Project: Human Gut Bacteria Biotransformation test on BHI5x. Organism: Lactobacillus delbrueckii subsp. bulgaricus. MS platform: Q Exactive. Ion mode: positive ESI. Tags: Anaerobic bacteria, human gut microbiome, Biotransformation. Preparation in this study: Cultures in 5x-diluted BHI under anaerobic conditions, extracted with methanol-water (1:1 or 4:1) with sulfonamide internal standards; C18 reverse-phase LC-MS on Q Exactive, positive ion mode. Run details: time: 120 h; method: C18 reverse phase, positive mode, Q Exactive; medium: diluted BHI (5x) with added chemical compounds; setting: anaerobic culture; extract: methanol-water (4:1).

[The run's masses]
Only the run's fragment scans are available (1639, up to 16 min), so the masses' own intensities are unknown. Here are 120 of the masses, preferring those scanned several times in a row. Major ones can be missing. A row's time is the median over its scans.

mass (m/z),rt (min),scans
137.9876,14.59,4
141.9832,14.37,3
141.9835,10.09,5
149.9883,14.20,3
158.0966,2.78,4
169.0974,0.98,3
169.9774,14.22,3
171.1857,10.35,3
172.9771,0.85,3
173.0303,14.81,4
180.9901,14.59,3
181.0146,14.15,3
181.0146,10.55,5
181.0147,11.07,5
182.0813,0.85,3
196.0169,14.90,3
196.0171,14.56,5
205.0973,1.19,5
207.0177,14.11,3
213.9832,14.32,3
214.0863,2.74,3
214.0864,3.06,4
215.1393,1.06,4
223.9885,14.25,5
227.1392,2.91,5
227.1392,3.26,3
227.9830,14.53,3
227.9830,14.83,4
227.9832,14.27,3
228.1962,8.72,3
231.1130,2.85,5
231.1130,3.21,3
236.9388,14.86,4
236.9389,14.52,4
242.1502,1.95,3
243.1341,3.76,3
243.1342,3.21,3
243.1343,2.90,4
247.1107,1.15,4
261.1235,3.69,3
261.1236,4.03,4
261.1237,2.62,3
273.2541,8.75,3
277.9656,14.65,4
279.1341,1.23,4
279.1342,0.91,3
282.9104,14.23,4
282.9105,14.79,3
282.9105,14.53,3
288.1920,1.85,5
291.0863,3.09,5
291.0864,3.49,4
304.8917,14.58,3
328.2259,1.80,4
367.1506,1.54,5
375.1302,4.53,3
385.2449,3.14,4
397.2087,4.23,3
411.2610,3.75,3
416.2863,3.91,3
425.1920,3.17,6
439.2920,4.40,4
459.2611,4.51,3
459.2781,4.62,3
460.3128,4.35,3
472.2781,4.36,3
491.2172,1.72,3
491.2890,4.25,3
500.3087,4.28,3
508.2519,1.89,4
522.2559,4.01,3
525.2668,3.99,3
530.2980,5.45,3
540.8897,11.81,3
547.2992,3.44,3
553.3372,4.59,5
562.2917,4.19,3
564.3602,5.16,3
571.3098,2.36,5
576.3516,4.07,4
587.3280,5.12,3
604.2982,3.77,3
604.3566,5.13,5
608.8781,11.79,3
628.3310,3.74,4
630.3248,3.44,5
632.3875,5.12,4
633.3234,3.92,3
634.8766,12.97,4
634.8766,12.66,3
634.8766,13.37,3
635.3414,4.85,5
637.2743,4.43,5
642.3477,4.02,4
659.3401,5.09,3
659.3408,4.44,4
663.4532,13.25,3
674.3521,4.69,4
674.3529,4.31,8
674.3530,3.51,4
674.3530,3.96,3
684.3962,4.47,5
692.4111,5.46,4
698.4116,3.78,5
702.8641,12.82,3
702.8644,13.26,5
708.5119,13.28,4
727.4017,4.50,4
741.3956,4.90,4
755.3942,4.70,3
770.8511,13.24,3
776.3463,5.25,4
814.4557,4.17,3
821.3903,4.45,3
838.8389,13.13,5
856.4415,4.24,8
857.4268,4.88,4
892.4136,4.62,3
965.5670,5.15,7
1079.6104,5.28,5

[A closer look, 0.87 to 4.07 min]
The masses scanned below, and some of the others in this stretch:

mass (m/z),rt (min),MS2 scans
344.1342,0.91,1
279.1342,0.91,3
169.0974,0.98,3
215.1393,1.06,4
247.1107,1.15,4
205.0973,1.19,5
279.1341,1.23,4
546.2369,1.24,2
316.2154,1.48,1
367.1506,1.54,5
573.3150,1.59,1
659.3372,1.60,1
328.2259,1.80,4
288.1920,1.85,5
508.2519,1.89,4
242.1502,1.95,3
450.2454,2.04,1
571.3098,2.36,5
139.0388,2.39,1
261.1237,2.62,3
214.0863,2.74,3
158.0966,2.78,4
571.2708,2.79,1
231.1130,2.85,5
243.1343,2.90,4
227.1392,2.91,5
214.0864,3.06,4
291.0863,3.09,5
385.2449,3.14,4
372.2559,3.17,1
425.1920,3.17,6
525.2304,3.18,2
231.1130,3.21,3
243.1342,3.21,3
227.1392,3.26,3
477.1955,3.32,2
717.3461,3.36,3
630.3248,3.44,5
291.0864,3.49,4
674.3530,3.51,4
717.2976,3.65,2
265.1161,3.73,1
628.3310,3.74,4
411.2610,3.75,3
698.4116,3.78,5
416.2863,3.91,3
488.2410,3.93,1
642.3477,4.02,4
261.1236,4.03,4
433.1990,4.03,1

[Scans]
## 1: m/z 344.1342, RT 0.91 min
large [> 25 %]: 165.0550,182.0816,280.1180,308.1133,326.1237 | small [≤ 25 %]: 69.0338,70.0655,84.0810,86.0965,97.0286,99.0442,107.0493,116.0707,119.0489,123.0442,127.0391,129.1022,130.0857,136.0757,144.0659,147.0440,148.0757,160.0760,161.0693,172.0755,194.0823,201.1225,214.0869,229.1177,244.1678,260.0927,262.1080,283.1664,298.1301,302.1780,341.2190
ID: Precursor loses H2O to 326.1237, 2 H2O to 308.1133, CH2O2 + H2O to 280.1180, C6H10O5 to 182.0816. [M+H]+ of C15H21NO8; probably N-Fructosyl tyrosine, O=C(O)C(Cc1ccc(O)cc1)NCC1(O)OC(CO)C(O)C1O or a near isomer. Confidence 0.87.
Ranked candidates for C15H21NO8 [M+H]+:
N-Fructosyl tyrosine, O=C(O)C(Cc1ccc(O)cc1)NCC1(O)OC(CO)C(O)C1O: 0.27
N-(1-deoxy-fructopyranos-1-yl)-tyrosine betaine, O=C(O)C(Cc1ccc(O)cc1)NCC1(O)OCC(O)C(O)C1O: 0.15
O=C(O)C(Cc1ccc(O)cc1)NCC(=O)C(O)C(O)C(O)CO: 0.03
not listed: 0.55

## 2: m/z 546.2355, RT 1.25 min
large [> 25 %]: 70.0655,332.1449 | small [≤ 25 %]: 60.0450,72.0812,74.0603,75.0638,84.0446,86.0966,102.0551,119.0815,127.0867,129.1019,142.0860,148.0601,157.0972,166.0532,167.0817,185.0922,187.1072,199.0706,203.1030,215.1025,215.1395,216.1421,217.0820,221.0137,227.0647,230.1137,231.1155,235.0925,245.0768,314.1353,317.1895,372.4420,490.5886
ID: Low-mass fragments fit 157.0972 C7H13N2O2+, 119.0815 C4H11N2O2+, 72.0812 C4H10N+, 70.0655 C4H8N+. Often a marker: 70.0655 (proline immonium); isomers are possible. Tentative formulas, best first: C29H32N5O6+ 0.18. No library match.

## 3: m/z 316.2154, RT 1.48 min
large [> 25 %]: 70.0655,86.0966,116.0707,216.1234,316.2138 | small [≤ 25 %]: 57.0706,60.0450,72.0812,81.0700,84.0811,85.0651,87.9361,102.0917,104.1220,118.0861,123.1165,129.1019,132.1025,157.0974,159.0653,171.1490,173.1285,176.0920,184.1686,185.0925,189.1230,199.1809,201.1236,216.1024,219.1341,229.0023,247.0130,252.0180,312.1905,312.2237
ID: Low-mass fragments fit 116.0707 C5H10NO2+, 86.0966 C5H12N+, 84.0811 C5H10N+, 72.0812 C4H10N+, 70.0655 C4H8N+. Often a marker: 86.0966 (leucine or isoleucine immonium), 70.0655 (proline immonium); isomers are possible. Formula: undetermined. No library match.

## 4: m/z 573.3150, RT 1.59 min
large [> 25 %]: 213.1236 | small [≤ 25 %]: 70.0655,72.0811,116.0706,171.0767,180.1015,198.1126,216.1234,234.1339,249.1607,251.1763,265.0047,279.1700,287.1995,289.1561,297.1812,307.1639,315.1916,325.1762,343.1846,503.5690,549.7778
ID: Peaks explained: 216.1234 C10H18NO4+, 213.1236 C10H17N2O3+, 116.0706 C5H10NO2+, 70.0655 C4H8N+. Tentative composition C26H45N4O10+. Confidence 0.88.

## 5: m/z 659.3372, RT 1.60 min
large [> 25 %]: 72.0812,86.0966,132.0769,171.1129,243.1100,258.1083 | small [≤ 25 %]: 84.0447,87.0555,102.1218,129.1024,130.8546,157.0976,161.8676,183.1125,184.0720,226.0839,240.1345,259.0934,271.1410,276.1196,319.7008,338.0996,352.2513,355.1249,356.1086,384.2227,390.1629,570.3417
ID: Peaks explained: 86.0966 C5H12N+, 72.0812 C4H10N+. Ion C27H47N8O11+, likely [M+H]+ of C27H46N8O11; structure open. Confidence 0.75.

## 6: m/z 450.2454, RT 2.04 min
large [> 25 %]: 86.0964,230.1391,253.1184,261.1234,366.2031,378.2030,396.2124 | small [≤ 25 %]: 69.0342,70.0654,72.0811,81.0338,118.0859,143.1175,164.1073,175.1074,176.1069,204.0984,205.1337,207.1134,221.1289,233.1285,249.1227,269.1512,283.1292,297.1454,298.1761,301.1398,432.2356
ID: Probably not a sample metabolite as such: magnesium adduct ion, MgC18H39N4O5Cl+. Confidence 0.74.

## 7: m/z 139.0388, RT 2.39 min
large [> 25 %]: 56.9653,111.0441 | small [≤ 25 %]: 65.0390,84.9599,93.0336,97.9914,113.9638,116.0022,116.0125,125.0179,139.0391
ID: Precursor loses CO to 111.0441, CH2O2 to 93.0336, C2H2O3 to 65.0390. Ion C7H7O3+, likely [M+H]+ of C7H6O3; structure open. Confidence 0.78.
Ranked candidates for C7H6O3 [M+H]+:
O=c1ccc(O)ccc1O (in silico): 0.08
O=c1ccc(O)cc(O)c1 (in silico): 0.07
not listed: 0.85

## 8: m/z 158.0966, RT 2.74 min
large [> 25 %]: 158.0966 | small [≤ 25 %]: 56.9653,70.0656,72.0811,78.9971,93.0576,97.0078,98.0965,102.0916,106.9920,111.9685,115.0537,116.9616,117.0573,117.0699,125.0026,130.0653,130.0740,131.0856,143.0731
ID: Precursor loses C2H4 to 130.0653. The ion is C11H12N+. May be an in-source fragment.

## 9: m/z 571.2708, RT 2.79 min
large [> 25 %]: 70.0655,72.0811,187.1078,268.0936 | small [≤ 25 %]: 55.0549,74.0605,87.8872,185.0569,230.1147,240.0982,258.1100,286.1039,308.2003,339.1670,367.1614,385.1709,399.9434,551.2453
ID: Fragments: 268.0936 C11H14N3O5+, 187.1078 C8H15N2O3+, 72.0811 C4H10N+, 70.0655 C4H8N+. Tentative composition C24H39N6O10+. Confidence 0.64.

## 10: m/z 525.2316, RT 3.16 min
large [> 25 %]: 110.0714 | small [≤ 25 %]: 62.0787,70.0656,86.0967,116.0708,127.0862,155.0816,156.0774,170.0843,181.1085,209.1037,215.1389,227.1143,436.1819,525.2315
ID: Tentative composition C22H33N6O9+. A better scan would help confirm this. Confidence 0.77.

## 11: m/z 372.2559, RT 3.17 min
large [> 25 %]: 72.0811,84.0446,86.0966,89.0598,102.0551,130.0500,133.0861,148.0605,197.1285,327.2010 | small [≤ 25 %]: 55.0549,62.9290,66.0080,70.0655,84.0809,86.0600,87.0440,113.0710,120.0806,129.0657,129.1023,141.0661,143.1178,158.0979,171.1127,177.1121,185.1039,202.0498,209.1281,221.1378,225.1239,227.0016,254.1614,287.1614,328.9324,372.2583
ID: Low-mass fragments fit 148.0605 C5H10NO4+, 130.0500 C5H8NO3+, 102.0551 C4H8NO2+, 86.0966 C5H12N+, 84.0446 C4H6NO+. Often a marker: 86.0966 (leucine or isoleucine immonium), 84.0446 (glutamate or glutamine fragment); isomers are possible. Formula: undetermined. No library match.

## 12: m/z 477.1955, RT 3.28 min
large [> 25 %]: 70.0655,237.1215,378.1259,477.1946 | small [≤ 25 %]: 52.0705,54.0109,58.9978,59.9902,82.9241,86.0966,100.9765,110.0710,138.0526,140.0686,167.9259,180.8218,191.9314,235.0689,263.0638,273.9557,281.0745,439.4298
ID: Peaks explained: 281.0745 C10H14N2NaO6+, 263.0638 C10H12N2NaO5+, 237.1215 C10H18N2NaO3+, 70.0655 C4H8N+. Ion C20H30N4NaO8+, likely [M+Na]+ of C20H30N4O8; structure open. Confidence 0.86.
Ranked candidates for C20H30N4O8 [M+Na]+:
CC(C)C(NC(=O)C1CCCN1C(=O)C(CCC(=O)O)NC(=O)C1CCC(=O)N1)C(=O)O (in silico): 0.19
not listed: 0.81

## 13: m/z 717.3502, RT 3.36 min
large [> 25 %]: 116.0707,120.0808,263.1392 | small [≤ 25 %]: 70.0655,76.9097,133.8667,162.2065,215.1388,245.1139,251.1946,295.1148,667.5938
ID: Low-mass fragments fit 120.0808 C8H10N+, 116.0707 C5H10NO2+, 70.0655 C4H8N+. Often a marker: 120.0808 (phenylalanine immonium); isomers are possible. Formula: undetermined. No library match.

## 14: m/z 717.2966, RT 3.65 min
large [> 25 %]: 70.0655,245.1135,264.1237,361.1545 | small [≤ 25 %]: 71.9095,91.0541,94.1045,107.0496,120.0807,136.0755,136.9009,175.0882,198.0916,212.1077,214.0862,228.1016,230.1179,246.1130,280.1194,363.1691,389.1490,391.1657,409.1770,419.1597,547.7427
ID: Ion C34H45N4O13+, likely [M+H]+ of C34H44N4O13; structure open. Confidence 0.78.
Ranked candidates for C34H44N4O13 [M+H]+:
O=C(O)CCC(NC(=O)C1CCCN1C(=O)C(Cc1ccc(O)cc1)NC(=O)C(Cc1ccccc1)NCC(=O)C(O)C(O)C(O)CO)C(=O)O (in silico): 0.16
not listed: 0.84

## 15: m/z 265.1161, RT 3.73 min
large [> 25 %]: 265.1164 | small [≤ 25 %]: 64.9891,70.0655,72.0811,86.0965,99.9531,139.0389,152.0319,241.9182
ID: Tentative composition C11H18N2NaO4+. Confidence 0.71. Class: Carboxylic acids and derivatives.

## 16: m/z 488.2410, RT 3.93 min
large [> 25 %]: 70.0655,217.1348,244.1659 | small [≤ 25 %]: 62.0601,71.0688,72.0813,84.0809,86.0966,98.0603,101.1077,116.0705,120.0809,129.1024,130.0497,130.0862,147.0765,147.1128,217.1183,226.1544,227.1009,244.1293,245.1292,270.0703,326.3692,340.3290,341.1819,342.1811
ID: Low-mass fragments fit 147.1128 C6H15N2O2+, 129.1024 C6H13N2O+, 120.0809 C8H10N+, 84.0809 C5H10N+, 70.0655 C4H8N+. Often a marker: 120.0809 (phenylalanine immonium), 70.0655 (proline immonium); isomers are possible. Formula: undetermined. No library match.

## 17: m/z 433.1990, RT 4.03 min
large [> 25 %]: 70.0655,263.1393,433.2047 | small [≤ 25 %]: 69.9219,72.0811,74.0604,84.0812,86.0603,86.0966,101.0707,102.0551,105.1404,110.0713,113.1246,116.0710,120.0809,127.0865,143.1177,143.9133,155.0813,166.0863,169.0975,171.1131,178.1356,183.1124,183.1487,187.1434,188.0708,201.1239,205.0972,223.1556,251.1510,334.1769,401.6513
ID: Low-mass fragments fit 143.1177 C7H15N2O+, 127.0865 C6H11N2O+, 86.0966 C5H12N+, 72.0811 C4H10N+, 70.0655 C4H8N+. Often a marker: 70.0655 (proline immonium); isomers are possible. Tentative formulas, best first: C23H25N6O3+ 0.19. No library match.

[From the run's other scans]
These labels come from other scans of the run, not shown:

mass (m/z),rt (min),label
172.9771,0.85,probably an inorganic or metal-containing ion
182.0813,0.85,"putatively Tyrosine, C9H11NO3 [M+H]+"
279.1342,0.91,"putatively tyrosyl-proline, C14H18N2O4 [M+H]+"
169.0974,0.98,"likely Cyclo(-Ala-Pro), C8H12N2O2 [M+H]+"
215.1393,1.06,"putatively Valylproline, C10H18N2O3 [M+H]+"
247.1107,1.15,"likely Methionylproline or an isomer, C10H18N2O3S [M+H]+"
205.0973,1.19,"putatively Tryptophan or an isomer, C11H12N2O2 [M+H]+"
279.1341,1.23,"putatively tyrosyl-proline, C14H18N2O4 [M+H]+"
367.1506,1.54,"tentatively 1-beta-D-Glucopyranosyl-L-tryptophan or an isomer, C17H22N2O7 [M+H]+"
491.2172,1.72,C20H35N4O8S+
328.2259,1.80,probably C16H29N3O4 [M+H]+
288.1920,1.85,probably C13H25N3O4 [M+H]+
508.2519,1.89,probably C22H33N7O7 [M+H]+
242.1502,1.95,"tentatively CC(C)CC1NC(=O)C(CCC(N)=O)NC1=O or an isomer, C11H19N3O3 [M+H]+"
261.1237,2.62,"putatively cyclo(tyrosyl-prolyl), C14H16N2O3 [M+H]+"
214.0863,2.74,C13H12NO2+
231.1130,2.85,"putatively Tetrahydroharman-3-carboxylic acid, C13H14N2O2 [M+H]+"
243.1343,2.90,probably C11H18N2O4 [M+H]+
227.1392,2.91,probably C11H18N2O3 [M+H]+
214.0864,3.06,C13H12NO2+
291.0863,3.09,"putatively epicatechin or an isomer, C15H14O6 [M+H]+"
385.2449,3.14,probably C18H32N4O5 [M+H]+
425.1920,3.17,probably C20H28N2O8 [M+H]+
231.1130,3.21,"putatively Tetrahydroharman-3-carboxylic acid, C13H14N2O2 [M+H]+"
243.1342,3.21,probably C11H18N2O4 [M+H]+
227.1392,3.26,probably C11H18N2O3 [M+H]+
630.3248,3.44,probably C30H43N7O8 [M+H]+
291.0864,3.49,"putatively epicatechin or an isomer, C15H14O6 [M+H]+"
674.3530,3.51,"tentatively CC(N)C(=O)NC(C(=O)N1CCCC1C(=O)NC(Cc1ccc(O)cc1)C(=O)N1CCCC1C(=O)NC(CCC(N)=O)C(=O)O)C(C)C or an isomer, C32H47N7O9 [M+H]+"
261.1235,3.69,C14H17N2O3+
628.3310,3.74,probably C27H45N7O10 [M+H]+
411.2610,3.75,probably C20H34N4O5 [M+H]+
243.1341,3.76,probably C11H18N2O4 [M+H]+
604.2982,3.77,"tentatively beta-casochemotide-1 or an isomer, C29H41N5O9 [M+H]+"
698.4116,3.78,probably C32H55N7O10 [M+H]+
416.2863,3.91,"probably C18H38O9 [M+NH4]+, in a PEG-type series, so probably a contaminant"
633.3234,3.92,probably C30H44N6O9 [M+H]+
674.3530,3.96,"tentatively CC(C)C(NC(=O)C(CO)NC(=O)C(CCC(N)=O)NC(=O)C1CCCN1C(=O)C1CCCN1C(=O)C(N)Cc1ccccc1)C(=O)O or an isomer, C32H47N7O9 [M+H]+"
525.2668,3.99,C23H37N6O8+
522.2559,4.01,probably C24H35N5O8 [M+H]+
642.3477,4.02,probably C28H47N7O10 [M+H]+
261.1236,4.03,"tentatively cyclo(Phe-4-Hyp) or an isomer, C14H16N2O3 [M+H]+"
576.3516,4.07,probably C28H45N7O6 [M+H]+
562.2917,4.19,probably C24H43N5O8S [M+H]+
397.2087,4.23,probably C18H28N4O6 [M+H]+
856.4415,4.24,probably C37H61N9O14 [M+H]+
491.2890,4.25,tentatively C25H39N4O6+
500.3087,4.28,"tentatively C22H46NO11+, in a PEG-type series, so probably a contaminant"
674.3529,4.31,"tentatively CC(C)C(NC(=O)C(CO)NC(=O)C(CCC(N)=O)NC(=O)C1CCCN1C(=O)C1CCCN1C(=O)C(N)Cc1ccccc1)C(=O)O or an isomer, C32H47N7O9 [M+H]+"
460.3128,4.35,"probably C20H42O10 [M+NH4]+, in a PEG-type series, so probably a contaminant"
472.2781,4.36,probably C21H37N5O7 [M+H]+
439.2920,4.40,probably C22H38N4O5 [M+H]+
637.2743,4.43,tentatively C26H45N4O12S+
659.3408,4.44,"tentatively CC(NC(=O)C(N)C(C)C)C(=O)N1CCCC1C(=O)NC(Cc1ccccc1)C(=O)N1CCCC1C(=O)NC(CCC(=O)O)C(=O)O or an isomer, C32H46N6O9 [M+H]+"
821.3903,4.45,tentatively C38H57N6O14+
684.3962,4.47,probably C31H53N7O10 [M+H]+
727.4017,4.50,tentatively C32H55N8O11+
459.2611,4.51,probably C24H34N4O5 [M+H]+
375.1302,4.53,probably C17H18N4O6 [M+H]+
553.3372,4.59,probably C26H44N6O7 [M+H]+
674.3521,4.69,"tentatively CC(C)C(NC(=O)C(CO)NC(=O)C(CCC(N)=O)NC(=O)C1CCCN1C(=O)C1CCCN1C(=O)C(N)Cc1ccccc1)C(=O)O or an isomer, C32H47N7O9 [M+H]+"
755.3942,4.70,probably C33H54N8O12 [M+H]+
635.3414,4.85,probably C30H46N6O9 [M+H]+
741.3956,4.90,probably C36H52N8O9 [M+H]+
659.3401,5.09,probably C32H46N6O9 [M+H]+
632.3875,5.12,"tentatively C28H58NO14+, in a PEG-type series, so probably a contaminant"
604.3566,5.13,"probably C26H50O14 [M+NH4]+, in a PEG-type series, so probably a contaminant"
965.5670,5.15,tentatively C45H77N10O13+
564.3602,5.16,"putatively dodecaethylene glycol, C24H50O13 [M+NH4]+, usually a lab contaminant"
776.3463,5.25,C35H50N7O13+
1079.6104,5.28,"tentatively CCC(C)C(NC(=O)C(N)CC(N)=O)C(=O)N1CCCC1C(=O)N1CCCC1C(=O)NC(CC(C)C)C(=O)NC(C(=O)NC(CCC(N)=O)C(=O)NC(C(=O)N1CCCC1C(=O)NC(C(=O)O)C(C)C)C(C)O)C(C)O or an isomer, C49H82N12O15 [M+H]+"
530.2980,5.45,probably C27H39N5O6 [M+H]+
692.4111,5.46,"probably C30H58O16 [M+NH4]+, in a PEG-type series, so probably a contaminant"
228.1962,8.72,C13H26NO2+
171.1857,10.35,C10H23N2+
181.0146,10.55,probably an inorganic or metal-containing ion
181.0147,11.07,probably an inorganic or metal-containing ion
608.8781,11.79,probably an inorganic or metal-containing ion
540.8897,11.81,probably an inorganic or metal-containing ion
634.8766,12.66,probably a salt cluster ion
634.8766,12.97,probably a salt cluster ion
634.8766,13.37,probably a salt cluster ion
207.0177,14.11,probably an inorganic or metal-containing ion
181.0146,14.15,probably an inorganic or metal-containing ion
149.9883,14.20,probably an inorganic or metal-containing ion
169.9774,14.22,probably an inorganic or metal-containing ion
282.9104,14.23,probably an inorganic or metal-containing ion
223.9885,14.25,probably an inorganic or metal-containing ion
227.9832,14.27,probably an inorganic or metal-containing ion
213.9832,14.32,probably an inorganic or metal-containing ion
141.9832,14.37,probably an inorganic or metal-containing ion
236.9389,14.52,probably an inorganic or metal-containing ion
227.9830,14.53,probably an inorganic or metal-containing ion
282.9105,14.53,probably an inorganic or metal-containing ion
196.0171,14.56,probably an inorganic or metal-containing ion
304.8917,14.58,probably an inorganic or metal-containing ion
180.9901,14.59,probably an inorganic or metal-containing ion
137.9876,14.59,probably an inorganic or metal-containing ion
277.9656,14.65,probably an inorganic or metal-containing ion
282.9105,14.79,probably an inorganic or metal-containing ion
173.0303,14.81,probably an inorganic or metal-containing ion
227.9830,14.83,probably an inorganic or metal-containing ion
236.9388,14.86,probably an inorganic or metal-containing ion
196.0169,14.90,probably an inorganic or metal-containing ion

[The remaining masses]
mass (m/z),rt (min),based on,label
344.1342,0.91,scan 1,"likely N-Fructosyl tyrosine or an isomer, C15H21NO8 [M+H]+"
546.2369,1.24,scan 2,unlabelled
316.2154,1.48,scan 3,unlabelled
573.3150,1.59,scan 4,tentatively C26H45N4O10+
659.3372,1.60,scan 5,probably C27H46N8O11 [M+H]+
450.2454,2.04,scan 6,probably a magnesium adduct ion
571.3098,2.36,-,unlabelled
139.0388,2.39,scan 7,probably C7H6O3 [M+H]+
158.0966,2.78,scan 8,probably C11H12N+
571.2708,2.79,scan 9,tentatively C24H39N6O10+
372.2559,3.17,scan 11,unlabelled
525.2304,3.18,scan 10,tentatively C22H33N6O9+
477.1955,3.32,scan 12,probably C20H30N4O8 [M+Na]+
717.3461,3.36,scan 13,unlabelled
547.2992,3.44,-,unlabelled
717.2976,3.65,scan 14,probably C34H44N4O13 [M+H]+
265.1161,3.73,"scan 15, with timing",probably [M+Na]+ of the molecule that gives 243.1341 (C11H18N2O4)
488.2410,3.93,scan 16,unlabelled
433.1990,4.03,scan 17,unlabelled
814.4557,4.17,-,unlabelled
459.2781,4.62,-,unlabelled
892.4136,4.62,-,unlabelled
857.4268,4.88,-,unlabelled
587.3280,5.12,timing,"probably [M+H]+ of the molecule that gives 604.3566 (C26H50O14), in a PEG-type series, so probably a contaminant"
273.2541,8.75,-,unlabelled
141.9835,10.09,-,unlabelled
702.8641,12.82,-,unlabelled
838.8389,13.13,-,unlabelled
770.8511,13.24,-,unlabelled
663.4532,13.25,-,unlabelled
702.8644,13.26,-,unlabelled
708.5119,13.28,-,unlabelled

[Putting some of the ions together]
- At 3.76 min, 2 masses probably come from one molecule, C11H18N2O4: 243.1341 [M+H]+ and 265.1161 [M+Na]+.
- At 5.13 min, 2 masses probably come from one molecule, C26H50O14, in a PEG-type series, so probably a contaminant: 604.3566 [M+NH4]+ and 587.3280 [M+H]+.